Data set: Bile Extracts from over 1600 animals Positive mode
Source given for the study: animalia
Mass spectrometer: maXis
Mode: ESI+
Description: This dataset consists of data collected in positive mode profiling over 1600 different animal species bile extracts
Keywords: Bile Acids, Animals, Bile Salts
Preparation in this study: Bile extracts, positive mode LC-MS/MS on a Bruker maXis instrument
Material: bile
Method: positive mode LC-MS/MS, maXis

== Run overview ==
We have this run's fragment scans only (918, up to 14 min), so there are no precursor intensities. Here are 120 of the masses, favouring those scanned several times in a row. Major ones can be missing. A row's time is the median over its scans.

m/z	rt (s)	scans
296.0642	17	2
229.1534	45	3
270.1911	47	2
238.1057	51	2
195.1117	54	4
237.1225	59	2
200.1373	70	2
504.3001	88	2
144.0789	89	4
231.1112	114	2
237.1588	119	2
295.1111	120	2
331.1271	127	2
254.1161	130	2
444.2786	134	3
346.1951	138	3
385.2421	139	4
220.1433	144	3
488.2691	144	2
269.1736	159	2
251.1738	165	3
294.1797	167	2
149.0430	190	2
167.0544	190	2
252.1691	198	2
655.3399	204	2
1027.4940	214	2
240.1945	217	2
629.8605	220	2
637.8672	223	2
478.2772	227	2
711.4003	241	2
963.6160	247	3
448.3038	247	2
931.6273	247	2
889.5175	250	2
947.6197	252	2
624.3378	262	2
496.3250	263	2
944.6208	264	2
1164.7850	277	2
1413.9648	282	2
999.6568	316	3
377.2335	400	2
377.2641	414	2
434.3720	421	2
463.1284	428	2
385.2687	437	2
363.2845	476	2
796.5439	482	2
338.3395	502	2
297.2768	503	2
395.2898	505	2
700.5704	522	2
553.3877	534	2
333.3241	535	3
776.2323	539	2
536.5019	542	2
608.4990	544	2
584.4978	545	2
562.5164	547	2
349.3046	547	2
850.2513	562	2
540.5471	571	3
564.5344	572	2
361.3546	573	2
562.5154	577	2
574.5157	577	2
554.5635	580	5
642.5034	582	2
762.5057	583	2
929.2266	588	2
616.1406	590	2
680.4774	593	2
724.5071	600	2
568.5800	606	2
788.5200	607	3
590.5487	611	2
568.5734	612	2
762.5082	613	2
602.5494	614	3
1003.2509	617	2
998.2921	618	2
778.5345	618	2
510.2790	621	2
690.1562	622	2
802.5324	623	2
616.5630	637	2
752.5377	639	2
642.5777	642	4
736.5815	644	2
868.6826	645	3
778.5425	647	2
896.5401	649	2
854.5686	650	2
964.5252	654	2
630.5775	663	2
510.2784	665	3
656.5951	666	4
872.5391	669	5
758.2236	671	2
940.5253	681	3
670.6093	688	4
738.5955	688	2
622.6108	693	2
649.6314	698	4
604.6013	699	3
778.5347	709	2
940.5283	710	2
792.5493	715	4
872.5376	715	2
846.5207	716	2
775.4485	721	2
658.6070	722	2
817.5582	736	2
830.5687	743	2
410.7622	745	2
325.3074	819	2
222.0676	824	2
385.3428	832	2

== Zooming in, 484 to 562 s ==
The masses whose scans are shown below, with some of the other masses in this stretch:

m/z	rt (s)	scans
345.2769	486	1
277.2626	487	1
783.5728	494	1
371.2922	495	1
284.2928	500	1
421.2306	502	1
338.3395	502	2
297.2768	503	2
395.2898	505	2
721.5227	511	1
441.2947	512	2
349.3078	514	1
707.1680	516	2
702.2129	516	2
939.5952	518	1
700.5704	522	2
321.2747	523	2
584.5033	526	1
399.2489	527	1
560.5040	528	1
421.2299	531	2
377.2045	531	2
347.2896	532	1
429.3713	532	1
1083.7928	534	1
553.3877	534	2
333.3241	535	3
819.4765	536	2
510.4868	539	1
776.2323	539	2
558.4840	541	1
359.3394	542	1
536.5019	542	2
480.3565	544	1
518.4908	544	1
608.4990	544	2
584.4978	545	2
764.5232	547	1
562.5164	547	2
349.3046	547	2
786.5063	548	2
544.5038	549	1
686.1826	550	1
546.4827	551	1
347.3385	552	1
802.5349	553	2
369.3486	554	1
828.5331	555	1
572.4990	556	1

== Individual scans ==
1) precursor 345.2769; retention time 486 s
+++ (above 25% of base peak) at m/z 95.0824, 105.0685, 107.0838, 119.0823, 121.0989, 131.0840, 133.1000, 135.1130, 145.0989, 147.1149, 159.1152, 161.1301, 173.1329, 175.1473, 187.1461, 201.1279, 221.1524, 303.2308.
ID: The ion is C23H37O2+.
Possible structures for C23H40O4 [M+H-2H2O]+ (probability): CCCCCC(O)C=CC1CCC(O)C1CC=CCCCC(=O)OC(C)C: 25%; not listed: 75%
Fragment ions: 303.2308: C20H31O2+ (C3H6 lost); 221.1524: C14H21O2+; 187.1461: C14H19+; 175.1473: C13H19+; 161.1301: C12H17+; 159.1152: C12H15+; 147.1149: C11H15+; 145.0989: C11H13+; 133.1000: C10H13+; 131.0840: C10H11+; 107.0838: C8H11+; 105.0685: C8H9+

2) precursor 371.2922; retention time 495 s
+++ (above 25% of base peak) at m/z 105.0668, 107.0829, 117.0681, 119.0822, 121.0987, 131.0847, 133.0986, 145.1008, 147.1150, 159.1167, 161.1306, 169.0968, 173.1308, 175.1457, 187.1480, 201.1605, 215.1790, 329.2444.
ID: Precursor loses C3H6 to 329.2444. Small ions: 173.1308 C13H17+, 161.1306 C12H17+, 147.1150 C11H15+, 145.1008 C11H13+, 131.0847 C10H11+, 117.0681 C9H9+. Formula: undetermined. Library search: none.

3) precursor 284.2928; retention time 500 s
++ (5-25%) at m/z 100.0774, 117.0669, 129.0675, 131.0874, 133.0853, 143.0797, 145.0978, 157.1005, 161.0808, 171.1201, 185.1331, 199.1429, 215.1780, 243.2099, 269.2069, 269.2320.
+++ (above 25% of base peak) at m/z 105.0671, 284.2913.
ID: Best ion formula, uncertain: C18H38NO+. Some main peaks are unassigned, so the spectrum may be mixed.

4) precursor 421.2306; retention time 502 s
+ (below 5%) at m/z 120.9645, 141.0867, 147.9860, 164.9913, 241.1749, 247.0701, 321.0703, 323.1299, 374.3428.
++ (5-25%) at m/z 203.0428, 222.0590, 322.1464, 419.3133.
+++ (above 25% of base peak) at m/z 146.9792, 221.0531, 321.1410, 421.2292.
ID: C18H39NaO7P+; most likely C18H39O7P as [M+Na]+. No structure assigned. Likely class: Organic phosphoric acids and derivatives.
Possible structures for C18H39O7P [M+Na]+ (probability): Tri(butoxyethyl)phosphate, CCCCOCCOP(=O)(OCCOCCCC)OCCOCCCC: 17%; not listed: 83%
Fragment ions: 421.2292: C18H39NaO7P+ precursor; 321.1410: C12H27NaO6P+; 221.0531: C6H15NaO5P+; 203.0428: C6H13NaO4P+

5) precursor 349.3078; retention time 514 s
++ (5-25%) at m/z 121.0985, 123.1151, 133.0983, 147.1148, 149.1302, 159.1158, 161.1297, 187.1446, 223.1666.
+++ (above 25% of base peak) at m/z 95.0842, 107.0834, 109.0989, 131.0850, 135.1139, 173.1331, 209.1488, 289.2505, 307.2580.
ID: Small ions: 147.1148 C11H15+, 131.0850 C10H11+, 123.1151 C9H15+, 95.0842 C7H11+. Formula: undetermined. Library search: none.

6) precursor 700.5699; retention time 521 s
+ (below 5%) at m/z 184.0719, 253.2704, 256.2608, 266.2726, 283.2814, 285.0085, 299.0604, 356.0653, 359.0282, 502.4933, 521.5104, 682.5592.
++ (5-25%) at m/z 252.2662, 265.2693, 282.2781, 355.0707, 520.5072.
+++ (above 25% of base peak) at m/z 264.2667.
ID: HexCer 18:1;O2/16:0, C40H77NO8, [M+H]+; hexosylceramide by its class-specific fragments.
Fragment ions: 520.5072: C34H66NO2+; 282.2781: C18H36NO+; 264.2667: C18H34N+; 252.2662: C17H34N+

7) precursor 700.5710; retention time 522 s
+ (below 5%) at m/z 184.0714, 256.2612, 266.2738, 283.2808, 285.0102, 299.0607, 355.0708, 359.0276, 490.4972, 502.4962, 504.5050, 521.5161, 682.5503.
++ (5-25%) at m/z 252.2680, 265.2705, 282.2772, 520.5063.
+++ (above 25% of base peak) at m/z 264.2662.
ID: The fragments point to hexosylceramide: HexCer 18:1;O2/16:0, C40H77NO8, [M+H]+. Double-bond positions are not determined.
Fragment ions: 520.5063: C34H66NO2+; 282.2772: C18H36NO+; 264.2662: C18H34N+; 252.2680: C17H34N+

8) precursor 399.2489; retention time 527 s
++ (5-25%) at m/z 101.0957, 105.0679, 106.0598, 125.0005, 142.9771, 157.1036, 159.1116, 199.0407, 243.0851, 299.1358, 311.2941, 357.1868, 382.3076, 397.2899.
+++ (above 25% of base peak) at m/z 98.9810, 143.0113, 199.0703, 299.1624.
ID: [M+H]+ of C18H39O7P; best candidate, uncertain: Tri(butoxyethyl)phosphate, CCCCOCCOP(=O)(OCCOCCCC)OCCOCCCC.

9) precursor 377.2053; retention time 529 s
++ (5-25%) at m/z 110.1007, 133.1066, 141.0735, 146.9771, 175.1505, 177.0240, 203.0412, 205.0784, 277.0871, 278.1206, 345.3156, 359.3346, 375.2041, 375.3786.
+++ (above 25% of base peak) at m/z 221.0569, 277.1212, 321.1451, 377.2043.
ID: Best ion formula, uncertain: C16H35NaO6P+. This scan alone may not settle the call.

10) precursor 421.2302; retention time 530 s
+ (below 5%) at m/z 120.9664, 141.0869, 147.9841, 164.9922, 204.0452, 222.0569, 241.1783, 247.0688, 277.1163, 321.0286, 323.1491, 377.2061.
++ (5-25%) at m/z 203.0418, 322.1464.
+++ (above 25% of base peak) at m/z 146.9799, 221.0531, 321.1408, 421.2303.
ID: C18H39NaO7P+; most likely C18H39O7P as [M+Na]+. No structure assigned. Likely class: Organic phosphoric acids and derivatives.
Possible structures for C18H39O7P [M+Na]+ (probability): Tri(butoxyethyl)phosphate, CCCCOCCOP(=O)(OCCOCCCC)OCCOCCCC: 17%; not listed: 83%
Fragment ions: 421.2303: C18H39NaO7P+ precursor; 321.1408: C12H27NaO6P+; 221.0531: C6H15NaO5P+; 203.0418: C6H13NaO4P+; 146.9799: C2H5NaO4P+; 141.0869: C6H14NaO2+

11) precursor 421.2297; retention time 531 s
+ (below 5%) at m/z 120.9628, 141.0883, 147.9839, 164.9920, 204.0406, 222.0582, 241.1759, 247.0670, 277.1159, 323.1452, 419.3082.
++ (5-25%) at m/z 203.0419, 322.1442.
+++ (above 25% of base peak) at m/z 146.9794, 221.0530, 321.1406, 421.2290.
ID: C18H39NaO7P+; most likely C18H39O7P as [M+Na]+. No structure assigned. Likely class: Organic phosphoric acids and derivatives.
Possible structures for C18H39O7P [M+Na]+ (probability): Tri(butoxyethyl)phosphate, CCCCOCCOP(=O)(OCCOCCCC)OCCOCCCC: 17%; not listed: 83%
Fragment ions: 421.2290: C18H39NaO7P+ precursor; 321.1406: C12H27NaO6P+; 221.0530: C6H15NaO5P+; 203.0419: C6H13NaO4P+; 146.9794: C2H5NaO4P+; 141.0883: C6H14NaO2+

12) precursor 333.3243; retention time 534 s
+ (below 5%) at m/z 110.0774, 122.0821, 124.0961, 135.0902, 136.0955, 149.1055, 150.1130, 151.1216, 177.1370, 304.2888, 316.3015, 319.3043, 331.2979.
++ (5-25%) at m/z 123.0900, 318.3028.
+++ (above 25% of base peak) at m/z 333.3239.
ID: The ion is C22H41N2+.
Fragment ions: 333.3239: C22H41N2+ precursor; 149.1055: C9H13N2+; 135.0902: C8H11N2+; 123.0900: C7H11N2+

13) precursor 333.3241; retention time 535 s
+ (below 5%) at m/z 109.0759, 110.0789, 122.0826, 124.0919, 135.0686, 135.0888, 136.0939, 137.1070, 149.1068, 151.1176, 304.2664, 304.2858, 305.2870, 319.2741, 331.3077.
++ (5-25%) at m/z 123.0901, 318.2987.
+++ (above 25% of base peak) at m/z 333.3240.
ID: The ion is C22H41N2+.
Fragment ions: 333.3240: C22H41N2+ precursor; 318.2987: C21H38N2+•; 149.1068: C9H13N2+; 137.1070: C8H13N2+; 123.0901: C7H11N2+; 122.0826: C7H10N2+•; 109.0759: C6H9N2+

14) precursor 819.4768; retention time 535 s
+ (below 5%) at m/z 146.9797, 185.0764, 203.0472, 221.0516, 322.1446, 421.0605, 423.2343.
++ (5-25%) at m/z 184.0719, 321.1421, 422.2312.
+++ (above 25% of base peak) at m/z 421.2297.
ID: The ion is C36H78NaO14P2+. Likely class: Organic phosphoric acids and derivatives.

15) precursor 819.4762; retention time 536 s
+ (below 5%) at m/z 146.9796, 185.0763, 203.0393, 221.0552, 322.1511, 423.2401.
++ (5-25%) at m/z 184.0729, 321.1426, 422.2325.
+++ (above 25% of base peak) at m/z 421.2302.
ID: The ion is C36H78NaO14P2+. Likely class: Organic phosphoric acids and derivatives.

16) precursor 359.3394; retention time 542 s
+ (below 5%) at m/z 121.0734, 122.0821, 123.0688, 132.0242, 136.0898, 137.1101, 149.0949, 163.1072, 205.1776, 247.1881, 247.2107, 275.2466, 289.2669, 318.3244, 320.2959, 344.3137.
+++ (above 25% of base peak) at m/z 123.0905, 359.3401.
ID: Best ion formula, uncertain: C24H43N2+.
Fragment ions: 359.3401: C24H43N2+ precursor; 344.3137: C23H40N2+•; 275.2466: C18H31N2+ (C6H12 lost); 123.0905: C7H11N2+; 122.0821: C7H10N2+•

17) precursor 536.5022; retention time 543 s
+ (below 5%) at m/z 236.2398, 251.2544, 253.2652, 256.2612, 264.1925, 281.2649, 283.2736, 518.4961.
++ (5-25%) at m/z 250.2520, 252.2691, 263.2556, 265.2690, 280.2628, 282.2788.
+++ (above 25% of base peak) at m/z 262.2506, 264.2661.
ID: [M+H]+ of Cer 34:2;O2, C34H65NO3 (rule-based lipid annotation).
Fragment ions: 264.2661: C18H34N+; 262.2506: C18H32N+; 250.2520: C17H32N+

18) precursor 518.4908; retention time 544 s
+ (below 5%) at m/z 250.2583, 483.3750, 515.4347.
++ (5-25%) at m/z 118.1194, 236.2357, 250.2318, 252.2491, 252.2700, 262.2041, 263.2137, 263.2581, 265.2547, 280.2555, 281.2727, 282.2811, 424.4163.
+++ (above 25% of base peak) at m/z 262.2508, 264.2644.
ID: Appears at about the same time as scan 17, and together they fit one molecule, C34H65NO3, as [M+H]+ there and [M+H-H2O]+ here. Level 3: Cer 34:2;O2 | C34H65NO3 | [M+H-H2O]+. Only the total of carbons and double bonds is known.
Fragment ions: 264.2644: C18H34N+; 262.2508: C18H32N+; 236.2357: C16H30N+

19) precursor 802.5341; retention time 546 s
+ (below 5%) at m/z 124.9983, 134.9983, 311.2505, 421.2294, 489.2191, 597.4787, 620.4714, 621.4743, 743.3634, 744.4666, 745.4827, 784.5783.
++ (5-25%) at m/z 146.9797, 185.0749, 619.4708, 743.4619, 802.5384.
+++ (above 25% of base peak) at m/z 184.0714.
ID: The ion is C44H78NNaO8P+. Likely class: Glycerophospholipids.
Fragment ions: 146.9797: C2H5NaO4P+

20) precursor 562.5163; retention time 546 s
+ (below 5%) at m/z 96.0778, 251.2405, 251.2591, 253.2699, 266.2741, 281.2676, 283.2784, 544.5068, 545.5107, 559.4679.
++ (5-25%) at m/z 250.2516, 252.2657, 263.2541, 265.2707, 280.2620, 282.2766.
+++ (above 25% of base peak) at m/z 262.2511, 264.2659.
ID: Level 3: Cer 36:3;O2 | C36H67NO3 | [M+H]+.
Fragment ions: 282.2766: C18H36NO+; 280.2620: C18H34NO+; 264.2659: C18H34N+; 262.2511: C18H32N+; 252.2657: C17H34N+; 250.2516: C17H32N+

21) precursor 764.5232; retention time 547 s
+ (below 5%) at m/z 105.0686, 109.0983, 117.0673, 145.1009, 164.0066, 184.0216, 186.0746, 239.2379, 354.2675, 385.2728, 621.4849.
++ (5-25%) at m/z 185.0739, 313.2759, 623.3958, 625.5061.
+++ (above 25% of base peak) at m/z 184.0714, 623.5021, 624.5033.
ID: The ion is C43H75NO8P+. Likely class: Glycerophospholipids.
Fragment ions: 623.5021: C37H70NO4P+•; 621.4849: C41H65O4+; 184.0714: C5H15NO4P+; 184.0216: C7H6NO5+

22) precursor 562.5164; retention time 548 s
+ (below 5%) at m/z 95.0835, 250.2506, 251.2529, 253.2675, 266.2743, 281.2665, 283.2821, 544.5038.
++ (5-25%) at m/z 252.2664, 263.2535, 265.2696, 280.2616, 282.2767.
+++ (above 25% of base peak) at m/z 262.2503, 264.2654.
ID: ceramide; Cer 36:3;O2; C36H67NO3; [M+H]+.
Fragment ions: 282.2767: C18H36NO+; 280.2616: C18H34NO+; 264.2654: C18H34N+; 262.2503: C18H32N+; 252.2664: C17H34N+; 250.2506: C17H32N+

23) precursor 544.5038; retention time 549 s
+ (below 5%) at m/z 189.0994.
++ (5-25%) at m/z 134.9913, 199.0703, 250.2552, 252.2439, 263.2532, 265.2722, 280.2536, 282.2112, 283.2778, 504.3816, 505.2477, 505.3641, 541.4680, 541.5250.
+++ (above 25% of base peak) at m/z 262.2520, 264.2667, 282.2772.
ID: Comes out with scan 20, and together they fit one molecule, C36H67NO3, as [M+H]+ there and [M+H-H2O]+ here. Fragments are those of a ceramide. Mass fits Cer 36:3;O2, C36H67NO3, as [M+H-H2O]+.
Fragment ions: 282.2772: C18H36NO+; 264.2667: C18H34N+; 262.2520: C18H32N+

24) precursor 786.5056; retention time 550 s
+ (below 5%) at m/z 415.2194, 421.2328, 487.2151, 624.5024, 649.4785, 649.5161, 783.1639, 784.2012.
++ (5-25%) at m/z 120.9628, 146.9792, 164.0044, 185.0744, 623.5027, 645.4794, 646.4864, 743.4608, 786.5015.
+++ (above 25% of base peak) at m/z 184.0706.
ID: The ion is C43H74NNaO8P+. Likely class: Glycerophospholipids.
Fragment ions: 786.5015: C43H74NNaO8P+ precursor; 645.4794: C41H66NaO4+

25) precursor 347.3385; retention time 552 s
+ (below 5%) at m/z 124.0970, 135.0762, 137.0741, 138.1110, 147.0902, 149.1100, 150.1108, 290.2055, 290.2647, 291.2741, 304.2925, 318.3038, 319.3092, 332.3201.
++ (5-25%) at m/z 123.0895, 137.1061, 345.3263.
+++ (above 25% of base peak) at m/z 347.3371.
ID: Precursor loses C4H8 to 291.2741. Small ions: 147.0902 C9H11N2+, 137.1061 C8H13N2+. Formula: undetermined. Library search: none.

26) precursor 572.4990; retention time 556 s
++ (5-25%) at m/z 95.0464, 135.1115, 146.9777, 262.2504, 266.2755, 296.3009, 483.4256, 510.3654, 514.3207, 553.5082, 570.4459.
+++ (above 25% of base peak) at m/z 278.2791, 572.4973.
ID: Best ion formula, uncertain: C37H66NO3+.

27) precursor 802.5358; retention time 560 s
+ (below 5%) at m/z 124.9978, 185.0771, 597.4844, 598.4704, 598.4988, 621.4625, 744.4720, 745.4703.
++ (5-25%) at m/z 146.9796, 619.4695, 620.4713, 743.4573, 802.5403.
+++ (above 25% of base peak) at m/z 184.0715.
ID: The ion is C44H78NNaO8P+.
Fragment ions: 743.4573: C41H69NaO8P+ (C3H9N lost); 619.4695: C41H63O4+; 597.4844: C39H65O4+; 146.9796: C2H5NaO4P+

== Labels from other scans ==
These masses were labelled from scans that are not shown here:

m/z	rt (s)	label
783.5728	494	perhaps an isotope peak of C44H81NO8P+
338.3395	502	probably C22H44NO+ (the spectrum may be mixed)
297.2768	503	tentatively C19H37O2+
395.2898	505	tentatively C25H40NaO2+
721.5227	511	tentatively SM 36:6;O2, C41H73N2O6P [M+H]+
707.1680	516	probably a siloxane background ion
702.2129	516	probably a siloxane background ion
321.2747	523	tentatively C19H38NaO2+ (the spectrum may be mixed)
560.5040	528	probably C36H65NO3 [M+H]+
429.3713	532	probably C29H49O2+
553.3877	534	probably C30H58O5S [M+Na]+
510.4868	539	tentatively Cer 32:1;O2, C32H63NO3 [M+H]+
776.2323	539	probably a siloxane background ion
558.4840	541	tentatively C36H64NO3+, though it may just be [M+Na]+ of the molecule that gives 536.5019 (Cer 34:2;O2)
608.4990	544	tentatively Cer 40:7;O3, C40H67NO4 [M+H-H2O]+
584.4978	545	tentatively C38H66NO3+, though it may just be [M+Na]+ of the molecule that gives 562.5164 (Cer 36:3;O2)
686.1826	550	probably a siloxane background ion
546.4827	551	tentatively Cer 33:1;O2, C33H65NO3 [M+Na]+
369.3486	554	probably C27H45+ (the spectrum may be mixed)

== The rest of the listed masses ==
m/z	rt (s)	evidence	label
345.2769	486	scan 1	C23H37O2+
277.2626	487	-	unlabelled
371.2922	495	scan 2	unlabelled
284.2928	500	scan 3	tentatively C18H38NO+ (the spectrum may be mixed)
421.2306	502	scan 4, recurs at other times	probably C18H39O7P [M+Na]+ (perhaps background, or a peak's tail)
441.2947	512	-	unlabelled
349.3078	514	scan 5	unlabelled
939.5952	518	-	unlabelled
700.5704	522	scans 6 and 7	HexCer 18:1;O2/16:0, C40H77NO8 [M+H]+
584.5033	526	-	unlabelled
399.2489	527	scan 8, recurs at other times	tentatively Tri(butoxyethyl)phosphate, C18H39O7P [M+H]+, usually a lab contaminant (perhaps background, or a peak's tail)
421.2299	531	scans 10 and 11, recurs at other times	probably C18H39O7P [M+Na]+ (perhaps background, or a peak's tail)
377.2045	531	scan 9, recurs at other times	tentatively C16H35NaO6P+ (perhaps background, or a peak's tail)
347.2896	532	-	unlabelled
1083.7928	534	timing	probably [2M+Na]+ of the molecule that gives 553.3877 (C30H58O5S)
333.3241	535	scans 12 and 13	C22H41N2+
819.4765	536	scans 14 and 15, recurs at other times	C36H78NaO14P2+ (perhaps background, or a peak's tail)
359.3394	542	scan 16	tentatively C24H43N2+
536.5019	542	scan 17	Cer 34:2;O2, C34H65NO3 [M+H]+
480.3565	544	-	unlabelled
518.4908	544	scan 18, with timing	probably [M+H-H2O]+ of the molecule that gives 536.5019 (Cer 34:2;O2)
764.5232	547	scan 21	C43H75NO8P+
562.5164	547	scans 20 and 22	Cer 36:3;O2, C36H67NO3 [M+H]+
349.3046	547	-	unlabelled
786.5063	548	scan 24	C43H74NNaO8P+
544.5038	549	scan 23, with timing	probably [M+H-H2O]+ of the molecule that gives 562.5164 (Cer 36:3;O2)
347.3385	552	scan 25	unlabelled
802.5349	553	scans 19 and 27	C44H78NNaO8P+
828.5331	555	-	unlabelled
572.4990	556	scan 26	tentatively C37H66NO3+

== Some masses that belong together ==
- At 534 s, 2 masses probably come from one molecule, C30H58O5S: 553.3877 [M+Na]+ and 1083.7928 [2M+Na]+.
- At 542 s, 2 masses probably come from one molecule, Cer 34:2;O2 (C34H65NO3): 536.5019 [M+H]+ and 518.4908 [M+H-H2O]+.
- At 547 s, 2 masses probably come from one molecule, Cer 36:3;O2 (C36H67NO3): 562.5164 [M+H]+ and 544.5038 [M+H-H2O]+.